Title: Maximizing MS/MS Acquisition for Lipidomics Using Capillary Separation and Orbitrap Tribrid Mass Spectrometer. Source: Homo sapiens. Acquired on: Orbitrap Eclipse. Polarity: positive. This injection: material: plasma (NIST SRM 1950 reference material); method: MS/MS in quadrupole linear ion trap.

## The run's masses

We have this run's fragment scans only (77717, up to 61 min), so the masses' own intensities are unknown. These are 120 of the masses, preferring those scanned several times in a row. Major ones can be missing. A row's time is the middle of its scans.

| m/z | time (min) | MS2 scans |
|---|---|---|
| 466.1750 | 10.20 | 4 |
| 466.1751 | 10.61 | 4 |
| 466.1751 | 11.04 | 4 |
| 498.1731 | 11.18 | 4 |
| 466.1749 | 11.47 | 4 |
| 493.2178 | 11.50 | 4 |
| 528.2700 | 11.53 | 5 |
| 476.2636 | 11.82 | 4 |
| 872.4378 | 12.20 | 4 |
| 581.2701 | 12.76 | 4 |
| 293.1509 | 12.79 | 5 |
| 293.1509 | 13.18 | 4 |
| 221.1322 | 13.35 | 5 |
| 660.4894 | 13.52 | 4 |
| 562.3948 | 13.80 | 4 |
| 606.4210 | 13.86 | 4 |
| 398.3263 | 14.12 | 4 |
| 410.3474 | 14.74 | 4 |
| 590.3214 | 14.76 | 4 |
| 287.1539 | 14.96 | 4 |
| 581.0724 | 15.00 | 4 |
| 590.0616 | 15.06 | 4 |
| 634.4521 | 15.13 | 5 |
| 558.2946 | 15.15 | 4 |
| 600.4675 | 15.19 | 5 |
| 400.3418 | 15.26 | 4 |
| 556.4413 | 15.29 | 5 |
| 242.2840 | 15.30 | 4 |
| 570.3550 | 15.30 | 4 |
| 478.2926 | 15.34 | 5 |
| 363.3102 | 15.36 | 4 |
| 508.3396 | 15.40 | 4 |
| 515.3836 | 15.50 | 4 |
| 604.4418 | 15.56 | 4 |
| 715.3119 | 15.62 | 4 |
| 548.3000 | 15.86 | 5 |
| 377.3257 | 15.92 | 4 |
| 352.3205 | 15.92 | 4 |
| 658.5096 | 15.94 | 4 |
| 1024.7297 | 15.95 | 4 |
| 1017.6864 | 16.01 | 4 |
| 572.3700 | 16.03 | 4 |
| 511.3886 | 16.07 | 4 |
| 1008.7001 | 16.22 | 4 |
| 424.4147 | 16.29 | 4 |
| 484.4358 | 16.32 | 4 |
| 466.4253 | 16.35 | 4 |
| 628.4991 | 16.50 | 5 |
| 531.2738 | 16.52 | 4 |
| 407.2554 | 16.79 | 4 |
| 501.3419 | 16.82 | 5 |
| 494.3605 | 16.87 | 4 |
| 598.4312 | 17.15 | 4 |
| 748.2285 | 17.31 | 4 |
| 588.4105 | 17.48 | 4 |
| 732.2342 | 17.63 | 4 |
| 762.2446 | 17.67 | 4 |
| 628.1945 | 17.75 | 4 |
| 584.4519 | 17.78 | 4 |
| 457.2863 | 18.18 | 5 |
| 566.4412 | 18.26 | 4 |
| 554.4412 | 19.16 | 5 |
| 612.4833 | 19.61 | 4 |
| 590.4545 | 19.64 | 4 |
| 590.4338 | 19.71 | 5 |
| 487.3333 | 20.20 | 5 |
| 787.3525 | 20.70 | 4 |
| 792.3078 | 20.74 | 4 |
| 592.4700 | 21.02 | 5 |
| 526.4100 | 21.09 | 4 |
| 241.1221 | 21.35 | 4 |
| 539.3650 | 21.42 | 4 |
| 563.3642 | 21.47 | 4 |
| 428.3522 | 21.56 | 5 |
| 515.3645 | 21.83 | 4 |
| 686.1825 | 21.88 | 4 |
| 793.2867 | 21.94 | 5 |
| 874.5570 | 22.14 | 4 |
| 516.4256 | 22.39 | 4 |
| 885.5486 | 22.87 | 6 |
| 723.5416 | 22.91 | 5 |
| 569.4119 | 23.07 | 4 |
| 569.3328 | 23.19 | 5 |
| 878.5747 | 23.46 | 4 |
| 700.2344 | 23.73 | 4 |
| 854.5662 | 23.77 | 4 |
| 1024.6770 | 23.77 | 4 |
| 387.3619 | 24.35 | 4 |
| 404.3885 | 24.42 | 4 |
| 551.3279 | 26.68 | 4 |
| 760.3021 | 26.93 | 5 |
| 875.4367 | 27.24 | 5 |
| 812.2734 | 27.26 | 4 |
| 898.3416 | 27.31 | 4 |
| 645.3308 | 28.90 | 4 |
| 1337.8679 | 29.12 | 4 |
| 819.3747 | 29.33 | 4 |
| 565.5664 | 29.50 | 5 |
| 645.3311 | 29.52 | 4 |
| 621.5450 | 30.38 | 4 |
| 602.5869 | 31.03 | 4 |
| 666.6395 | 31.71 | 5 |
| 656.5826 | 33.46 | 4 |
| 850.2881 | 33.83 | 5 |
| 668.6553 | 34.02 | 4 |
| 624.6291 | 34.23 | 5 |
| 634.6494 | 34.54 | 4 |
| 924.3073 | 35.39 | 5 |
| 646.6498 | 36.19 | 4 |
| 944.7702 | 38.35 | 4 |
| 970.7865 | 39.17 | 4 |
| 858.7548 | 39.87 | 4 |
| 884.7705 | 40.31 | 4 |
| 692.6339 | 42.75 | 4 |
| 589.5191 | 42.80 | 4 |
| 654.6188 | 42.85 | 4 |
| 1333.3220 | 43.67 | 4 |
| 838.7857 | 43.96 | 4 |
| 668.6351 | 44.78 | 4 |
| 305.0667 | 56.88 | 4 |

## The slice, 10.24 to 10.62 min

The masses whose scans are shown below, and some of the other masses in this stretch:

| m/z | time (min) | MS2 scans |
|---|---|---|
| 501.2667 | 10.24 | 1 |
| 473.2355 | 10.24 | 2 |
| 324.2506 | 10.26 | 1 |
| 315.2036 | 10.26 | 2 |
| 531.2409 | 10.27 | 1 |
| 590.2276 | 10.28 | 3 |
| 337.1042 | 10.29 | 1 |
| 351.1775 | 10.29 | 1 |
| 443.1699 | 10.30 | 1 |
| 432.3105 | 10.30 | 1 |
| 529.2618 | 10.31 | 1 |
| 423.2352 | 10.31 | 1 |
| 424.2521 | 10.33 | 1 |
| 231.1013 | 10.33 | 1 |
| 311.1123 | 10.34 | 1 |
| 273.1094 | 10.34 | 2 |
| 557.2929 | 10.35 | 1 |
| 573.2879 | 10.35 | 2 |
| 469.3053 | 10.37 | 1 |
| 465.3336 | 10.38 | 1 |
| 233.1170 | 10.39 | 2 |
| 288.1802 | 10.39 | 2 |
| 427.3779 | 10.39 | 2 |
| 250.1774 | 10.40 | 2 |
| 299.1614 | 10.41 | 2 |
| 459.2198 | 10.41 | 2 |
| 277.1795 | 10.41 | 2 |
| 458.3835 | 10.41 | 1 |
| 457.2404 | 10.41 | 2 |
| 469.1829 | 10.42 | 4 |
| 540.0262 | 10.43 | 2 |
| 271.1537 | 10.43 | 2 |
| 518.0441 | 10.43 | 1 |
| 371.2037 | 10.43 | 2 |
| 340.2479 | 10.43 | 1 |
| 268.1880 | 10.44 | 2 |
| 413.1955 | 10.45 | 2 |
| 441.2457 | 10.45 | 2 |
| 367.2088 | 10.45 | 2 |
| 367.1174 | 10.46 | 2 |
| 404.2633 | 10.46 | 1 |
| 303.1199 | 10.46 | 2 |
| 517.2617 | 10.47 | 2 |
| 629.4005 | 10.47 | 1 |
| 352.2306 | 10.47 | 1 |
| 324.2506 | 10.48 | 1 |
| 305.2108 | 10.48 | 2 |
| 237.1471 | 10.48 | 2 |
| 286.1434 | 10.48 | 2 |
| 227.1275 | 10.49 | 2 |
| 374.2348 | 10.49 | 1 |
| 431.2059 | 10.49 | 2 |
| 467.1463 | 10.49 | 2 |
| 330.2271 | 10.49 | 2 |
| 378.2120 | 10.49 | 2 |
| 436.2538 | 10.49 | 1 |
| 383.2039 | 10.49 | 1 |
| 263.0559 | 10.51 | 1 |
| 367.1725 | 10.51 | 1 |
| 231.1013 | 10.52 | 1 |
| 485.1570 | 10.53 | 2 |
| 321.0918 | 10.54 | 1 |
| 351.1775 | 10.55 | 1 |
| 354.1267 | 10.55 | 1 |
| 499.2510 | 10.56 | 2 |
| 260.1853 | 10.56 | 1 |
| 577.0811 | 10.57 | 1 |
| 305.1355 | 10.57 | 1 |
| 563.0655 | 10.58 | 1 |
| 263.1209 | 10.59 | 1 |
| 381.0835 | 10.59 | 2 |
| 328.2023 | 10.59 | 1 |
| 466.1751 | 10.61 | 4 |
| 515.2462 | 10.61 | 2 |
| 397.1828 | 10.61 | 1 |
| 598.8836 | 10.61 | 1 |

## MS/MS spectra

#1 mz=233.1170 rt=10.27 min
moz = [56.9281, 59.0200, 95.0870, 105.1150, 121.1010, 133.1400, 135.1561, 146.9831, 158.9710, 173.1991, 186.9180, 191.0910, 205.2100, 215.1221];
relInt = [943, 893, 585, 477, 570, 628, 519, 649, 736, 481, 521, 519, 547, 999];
No confident formula. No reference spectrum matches.

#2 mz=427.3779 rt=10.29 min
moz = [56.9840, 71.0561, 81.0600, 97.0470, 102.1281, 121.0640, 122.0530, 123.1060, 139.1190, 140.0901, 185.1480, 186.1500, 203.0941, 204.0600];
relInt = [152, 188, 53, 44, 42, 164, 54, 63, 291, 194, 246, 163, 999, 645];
Ion formula probably C26H51O4+. A better scan would help confirm this. Some main peaks are unassigned, so the spectrum may be mixed.

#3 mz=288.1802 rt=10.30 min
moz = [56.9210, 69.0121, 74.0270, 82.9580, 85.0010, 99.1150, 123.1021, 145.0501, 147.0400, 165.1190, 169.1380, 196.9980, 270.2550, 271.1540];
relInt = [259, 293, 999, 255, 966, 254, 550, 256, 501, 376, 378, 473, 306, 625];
Precursor loses NH3 to 271.1540. No confident formula. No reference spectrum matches.

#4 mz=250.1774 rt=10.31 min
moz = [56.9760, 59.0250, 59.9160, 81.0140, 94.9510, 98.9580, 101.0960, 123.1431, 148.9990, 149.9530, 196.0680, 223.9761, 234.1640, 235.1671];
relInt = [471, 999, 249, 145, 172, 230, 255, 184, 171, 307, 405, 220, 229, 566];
Ion formula probably C13H25NNaO2+. This ion alone may not settle the call. Some main peaks are unassigned, so the spectrum may be mixed.

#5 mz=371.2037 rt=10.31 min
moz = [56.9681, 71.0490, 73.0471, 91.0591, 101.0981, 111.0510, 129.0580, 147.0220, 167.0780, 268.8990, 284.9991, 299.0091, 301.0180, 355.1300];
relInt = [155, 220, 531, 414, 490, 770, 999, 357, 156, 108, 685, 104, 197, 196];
No confident formula. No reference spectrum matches.

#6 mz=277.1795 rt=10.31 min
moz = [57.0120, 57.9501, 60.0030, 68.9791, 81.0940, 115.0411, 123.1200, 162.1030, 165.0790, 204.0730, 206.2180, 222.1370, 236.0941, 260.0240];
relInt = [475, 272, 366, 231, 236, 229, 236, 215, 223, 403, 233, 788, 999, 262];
Ion formula probably C17H25O3+. A better scan would help confirm this. Some main peaks are unassigned, so the spectrum may be mixed.

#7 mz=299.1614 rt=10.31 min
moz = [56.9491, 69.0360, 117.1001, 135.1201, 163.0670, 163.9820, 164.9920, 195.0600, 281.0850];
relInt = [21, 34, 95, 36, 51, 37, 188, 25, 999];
Ion formula probably C17H24NaO3+. This ion alone may not settle the call. Some main peaks are unassigned, so the spectrum may be mixed.

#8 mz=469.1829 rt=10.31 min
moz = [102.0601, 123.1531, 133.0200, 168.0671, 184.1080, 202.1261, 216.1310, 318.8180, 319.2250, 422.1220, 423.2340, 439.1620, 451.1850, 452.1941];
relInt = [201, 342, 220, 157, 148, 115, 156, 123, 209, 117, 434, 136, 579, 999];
Ion formula probably C24H30NaO8+. This ion alone may not settle the call.

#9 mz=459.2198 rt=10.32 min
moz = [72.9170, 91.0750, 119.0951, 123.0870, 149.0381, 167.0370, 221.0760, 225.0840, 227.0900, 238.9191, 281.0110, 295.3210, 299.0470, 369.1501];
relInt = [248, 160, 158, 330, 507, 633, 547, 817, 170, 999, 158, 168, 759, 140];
Likely siloxane background ion. A better scan would help confirm this.

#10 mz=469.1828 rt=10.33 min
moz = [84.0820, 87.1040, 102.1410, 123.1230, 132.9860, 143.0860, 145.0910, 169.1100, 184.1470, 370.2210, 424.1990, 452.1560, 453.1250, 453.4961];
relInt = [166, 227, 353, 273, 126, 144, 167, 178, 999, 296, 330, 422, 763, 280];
Precursor loses NH3 to 452.1560. No confident formula. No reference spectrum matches.

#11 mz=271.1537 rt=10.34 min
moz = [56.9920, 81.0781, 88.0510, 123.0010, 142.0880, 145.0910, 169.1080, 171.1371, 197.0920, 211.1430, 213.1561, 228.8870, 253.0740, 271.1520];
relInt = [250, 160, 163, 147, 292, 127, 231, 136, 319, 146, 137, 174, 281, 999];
No confident formula. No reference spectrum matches.

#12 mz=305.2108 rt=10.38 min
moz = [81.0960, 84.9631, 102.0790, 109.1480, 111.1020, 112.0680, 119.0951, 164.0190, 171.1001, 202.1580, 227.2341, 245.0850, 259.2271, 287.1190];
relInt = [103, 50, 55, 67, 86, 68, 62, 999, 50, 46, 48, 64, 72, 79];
Ion formula probably C19H29O3+. A better scan would help confirm this. Some main peaks are unassigned, so the spectrum may be mixed.

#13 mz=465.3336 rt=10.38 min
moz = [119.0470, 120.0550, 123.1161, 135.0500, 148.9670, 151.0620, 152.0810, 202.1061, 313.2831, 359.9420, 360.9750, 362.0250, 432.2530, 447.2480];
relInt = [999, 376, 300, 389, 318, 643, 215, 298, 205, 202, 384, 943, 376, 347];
No confident formula. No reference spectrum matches.

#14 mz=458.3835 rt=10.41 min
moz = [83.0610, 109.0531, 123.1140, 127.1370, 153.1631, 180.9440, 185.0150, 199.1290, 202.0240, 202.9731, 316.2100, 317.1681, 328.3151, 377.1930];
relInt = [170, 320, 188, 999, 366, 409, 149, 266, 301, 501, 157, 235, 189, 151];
No confident formula. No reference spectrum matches.

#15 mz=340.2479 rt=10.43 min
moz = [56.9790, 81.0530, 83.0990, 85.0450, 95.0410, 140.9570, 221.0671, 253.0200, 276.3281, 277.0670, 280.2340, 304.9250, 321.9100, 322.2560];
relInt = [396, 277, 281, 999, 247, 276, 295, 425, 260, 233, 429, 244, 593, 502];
Ion formula probably C19H34NO4+.

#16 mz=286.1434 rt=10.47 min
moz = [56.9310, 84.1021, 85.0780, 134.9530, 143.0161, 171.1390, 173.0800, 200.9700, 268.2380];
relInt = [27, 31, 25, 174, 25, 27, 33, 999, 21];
Composition C17H20NO3+; not identified further. A better scan would help confirm this. Some main peaks are unassigned, so the spectrum may be mixed.

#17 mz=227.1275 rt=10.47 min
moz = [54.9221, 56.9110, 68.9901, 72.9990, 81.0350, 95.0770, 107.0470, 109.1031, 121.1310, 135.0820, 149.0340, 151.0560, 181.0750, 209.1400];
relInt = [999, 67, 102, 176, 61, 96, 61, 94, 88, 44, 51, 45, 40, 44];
Composition C12H19O4+; not identified further. A better scan would help confirm this. Some main peaks are unassigned, so the spectrum may be mixed.

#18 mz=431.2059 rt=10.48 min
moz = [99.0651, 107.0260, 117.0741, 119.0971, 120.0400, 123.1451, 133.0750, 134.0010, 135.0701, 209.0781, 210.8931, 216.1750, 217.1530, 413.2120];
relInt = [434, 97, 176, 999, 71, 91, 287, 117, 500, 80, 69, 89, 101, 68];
Composition C24H31O7+; not identified further. A better scan would help confirm this. Some main peaks are unassigned, so the spectrum may be mixed.

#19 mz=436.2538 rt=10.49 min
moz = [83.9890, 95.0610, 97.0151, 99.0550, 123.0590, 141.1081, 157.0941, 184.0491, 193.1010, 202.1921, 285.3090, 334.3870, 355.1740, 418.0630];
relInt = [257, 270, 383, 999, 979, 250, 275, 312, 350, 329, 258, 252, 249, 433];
No confident formula. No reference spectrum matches.

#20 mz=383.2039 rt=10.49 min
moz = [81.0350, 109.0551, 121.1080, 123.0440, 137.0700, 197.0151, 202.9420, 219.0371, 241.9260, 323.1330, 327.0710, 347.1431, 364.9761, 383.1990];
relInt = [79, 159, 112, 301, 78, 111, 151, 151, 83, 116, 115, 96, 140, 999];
No confident formula. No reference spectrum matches.

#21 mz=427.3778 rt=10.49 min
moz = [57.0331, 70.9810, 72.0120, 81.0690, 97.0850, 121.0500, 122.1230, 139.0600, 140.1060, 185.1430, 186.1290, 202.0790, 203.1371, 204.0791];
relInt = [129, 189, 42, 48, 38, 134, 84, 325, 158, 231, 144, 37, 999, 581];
Composition C26H51O4+; not identified further. A better scan would help confirm this. Some main peaks are unassigned, so the spectrum may be mixed.

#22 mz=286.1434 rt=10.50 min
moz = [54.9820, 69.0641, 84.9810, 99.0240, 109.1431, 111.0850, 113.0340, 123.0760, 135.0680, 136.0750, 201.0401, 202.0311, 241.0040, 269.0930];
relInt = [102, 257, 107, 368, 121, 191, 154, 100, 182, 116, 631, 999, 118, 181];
Ion formula probably C17H20NO3+. Some main peaks are unassigned, so the spectrum may be mixed.

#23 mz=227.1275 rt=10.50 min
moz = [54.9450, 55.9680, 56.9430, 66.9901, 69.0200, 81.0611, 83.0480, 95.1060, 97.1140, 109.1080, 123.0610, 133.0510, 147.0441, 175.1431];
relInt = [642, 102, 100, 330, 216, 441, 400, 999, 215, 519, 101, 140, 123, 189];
Composition C12H19O4+; not identified further. A better scan would help confirm this. Some main peaks are unassigned, so the spectrum may be mixed.

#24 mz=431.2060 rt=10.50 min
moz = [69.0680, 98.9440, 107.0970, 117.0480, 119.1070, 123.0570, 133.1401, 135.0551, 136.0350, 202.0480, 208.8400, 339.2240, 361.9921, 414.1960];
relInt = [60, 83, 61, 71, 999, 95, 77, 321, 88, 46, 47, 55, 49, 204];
Composition C24H31O7+; not identified further. A better scan would help confirm this.
Fragment ions: 119.1070: C6H15O2+

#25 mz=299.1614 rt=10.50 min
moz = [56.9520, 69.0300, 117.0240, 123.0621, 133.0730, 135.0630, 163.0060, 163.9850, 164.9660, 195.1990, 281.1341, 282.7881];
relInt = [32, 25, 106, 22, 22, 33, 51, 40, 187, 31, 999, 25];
Ion formula probably C17H24NaO3+. This ion alone may not settle the call. Some main peaks are unassigned, so the spectrum may be mixed.

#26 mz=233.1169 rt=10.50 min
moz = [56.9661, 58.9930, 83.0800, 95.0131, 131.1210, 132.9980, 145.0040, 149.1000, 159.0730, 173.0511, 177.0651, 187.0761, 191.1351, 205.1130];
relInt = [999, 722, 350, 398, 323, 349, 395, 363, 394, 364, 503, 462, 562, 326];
No confident formula. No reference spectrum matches.

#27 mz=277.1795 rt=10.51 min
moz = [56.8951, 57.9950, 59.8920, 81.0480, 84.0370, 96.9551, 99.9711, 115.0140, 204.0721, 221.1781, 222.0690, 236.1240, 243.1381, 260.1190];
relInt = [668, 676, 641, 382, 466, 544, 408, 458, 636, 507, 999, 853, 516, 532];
Ion formula probably C17H25O3+. A better scan would help confirm this. Some main peaks are unassigned, so the spectrum may be mixed.

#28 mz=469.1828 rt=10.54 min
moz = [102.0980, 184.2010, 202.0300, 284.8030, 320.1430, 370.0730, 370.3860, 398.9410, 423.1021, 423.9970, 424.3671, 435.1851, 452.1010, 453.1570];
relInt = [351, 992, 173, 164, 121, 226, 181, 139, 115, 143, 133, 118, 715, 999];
Ion formula probably C24H30NaO8+. Some main peaks are unassigned, so the spectrum may be mixed.

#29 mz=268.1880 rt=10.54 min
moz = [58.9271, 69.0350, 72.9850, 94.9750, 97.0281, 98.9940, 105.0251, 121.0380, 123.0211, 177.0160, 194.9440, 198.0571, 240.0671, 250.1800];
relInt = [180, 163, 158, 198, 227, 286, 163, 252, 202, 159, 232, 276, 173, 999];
No confident formula. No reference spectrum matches.

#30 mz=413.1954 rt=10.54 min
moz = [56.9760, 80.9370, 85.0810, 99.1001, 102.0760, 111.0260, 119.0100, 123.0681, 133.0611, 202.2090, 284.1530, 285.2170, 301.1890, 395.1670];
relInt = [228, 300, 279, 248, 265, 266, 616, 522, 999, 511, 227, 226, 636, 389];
Ion formula probably C24H29O6+. This ion alone may not settle the call.

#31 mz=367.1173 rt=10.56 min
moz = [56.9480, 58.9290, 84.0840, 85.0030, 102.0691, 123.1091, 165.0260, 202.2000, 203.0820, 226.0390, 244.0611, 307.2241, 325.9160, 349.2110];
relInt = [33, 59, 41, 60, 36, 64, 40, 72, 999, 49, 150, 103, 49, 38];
Ion formula probably C21H19O6+. A better scan would help confirm this. Some main peaks are unassigned, so the spectrum may be mixed.

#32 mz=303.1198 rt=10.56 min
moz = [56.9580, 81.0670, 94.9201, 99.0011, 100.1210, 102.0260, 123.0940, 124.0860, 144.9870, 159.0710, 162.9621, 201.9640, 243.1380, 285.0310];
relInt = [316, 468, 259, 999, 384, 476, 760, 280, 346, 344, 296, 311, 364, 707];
No confident formula. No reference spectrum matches.

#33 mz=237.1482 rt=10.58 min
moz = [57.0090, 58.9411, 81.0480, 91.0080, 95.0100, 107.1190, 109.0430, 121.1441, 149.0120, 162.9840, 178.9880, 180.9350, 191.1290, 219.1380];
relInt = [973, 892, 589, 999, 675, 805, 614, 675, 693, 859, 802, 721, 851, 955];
Ion formula probably C14H21O3+. Some main peaks are unassigned, so the spectrum may be mixed.

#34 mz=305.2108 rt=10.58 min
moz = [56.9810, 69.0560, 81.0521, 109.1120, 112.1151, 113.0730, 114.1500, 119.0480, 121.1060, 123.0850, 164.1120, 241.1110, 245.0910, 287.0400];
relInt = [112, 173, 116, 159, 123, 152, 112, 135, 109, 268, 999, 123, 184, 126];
Ion formula probably C19H29O3+. A better scan would help confirm this. Some main peaks are unassigned, so the spectrum may be mixed.

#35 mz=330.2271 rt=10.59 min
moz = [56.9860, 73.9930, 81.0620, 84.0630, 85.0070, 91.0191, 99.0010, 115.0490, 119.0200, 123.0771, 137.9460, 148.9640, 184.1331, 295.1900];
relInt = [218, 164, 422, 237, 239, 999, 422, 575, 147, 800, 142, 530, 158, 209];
Ion formula probably C17H32NO5+. Some main peaks are unassigned, so the spectrum may be mixed.

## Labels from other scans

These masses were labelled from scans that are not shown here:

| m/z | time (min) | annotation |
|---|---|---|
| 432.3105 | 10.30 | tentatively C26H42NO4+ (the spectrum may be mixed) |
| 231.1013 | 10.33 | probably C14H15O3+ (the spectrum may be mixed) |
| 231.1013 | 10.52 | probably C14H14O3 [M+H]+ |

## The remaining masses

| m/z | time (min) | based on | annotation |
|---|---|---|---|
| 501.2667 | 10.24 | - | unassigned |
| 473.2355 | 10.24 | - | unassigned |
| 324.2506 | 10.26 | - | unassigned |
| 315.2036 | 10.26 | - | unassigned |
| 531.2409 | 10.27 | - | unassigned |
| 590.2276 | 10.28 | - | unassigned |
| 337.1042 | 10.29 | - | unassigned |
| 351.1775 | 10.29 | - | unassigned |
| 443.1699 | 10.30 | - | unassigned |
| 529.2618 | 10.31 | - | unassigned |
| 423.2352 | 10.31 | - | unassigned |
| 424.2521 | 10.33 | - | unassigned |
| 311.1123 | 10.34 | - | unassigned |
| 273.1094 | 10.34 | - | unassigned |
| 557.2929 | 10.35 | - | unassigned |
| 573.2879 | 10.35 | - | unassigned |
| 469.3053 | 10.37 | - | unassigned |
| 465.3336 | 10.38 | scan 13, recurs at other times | unassigned (perhaps background, or a peak's tail) |
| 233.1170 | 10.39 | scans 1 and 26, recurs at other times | unassigned (perhaps background, or a peak's tail) |
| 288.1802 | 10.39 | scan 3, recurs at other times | unassigned (perhaps background, or a peak's tail) |
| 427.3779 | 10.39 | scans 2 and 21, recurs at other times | tentatively C26H51O4+ (the spectrum may be mixed) (perhaps background, or a peak's tail) |
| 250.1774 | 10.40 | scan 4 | tentatively C13H25NNaO2+ (the spectrum may be mixed) |
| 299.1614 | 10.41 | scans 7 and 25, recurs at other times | tentatively C17H24NaO3+ (the spectrum may be mixed) (perhaps background, or a peak's tail) |
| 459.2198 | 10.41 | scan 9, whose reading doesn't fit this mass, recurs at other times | unassigned (perhaps background, or a peak's tail) |
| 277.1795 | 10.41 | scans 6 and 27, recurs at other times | tentatively C17H25O3+ (the spectrum may be mixed) (perhaps background, or a peak's tail) |
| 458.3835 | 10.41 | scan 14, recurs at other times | unassigned (perhaps background, or a peak's tail) |
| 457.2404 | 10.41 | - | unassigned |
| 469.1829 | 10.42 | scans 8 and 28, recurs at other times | tentatively C24H30NaO8+ (perhaps background, or a peak's tail) |
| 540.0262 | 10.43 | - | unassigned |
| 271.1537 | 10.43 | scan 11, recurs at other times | unassigned (perhaps background, or a peak's tail) |
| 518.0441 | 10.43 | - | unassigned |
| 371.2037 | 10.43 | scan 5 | unassigned |
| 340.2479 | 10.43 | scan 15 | tentatively C19H34NO4+ |
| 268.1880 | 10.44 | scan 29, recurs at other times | unassigned (perhaps background, or a peak's tail) |
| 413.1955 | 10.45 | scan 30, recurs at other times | tentatively C24H29O6+ (perhaps background, or a peak's tail) |
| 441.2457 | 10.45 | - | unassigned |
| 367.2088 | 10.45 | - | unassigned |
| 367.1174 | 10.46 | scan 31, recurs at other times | tentatively C21H19O6+ (the spectrum may be mixed) (perhaps background, or a peak's tail) |
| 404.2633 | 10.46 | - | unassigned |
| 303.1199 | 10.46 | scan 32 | unassigned |
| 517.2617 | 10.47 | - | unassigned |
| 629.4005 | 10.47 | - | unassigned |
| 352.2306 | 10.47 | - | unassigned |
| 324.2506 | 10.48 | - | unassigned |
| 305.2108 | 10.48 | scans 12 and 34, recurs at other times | tentatively C19H29O3+ (the spectrum may be mixed) (perhaps background, or a peak's tail) |
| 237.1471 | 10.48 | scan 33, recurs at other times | tentatively C14H21O3+ (the spectrum may be mixed) (perhaps background, or a peak's tail) |
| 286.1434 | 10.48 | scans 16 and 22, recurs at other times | probably C17H20NO3+ (the spectrum may be mixed) (perhaps background, or a peak's tail) |
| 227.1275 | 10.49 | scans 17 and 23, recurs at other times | probably C12H19O4+ (the spectrum may be mixed) (perhaps background, or a peak's tail) |
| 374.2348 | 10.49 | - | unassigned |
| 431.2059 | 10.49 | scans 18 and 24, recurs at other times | probably C24H31O7+ (the spectrum may be mixed) (perhaps background, or a peak's tail) |
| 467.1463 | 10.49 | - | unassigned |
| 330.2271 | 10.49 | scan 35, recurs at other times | tentatively C17H32NO5+ (the spectrum may be mixed) (perhaps background, or a peak's tail) |
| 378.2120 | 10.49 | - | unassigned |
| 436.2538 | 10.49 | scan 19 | unassigned |
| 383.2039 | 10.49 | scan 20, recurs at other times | unassigned (perhaps background, or a peak's tail) |
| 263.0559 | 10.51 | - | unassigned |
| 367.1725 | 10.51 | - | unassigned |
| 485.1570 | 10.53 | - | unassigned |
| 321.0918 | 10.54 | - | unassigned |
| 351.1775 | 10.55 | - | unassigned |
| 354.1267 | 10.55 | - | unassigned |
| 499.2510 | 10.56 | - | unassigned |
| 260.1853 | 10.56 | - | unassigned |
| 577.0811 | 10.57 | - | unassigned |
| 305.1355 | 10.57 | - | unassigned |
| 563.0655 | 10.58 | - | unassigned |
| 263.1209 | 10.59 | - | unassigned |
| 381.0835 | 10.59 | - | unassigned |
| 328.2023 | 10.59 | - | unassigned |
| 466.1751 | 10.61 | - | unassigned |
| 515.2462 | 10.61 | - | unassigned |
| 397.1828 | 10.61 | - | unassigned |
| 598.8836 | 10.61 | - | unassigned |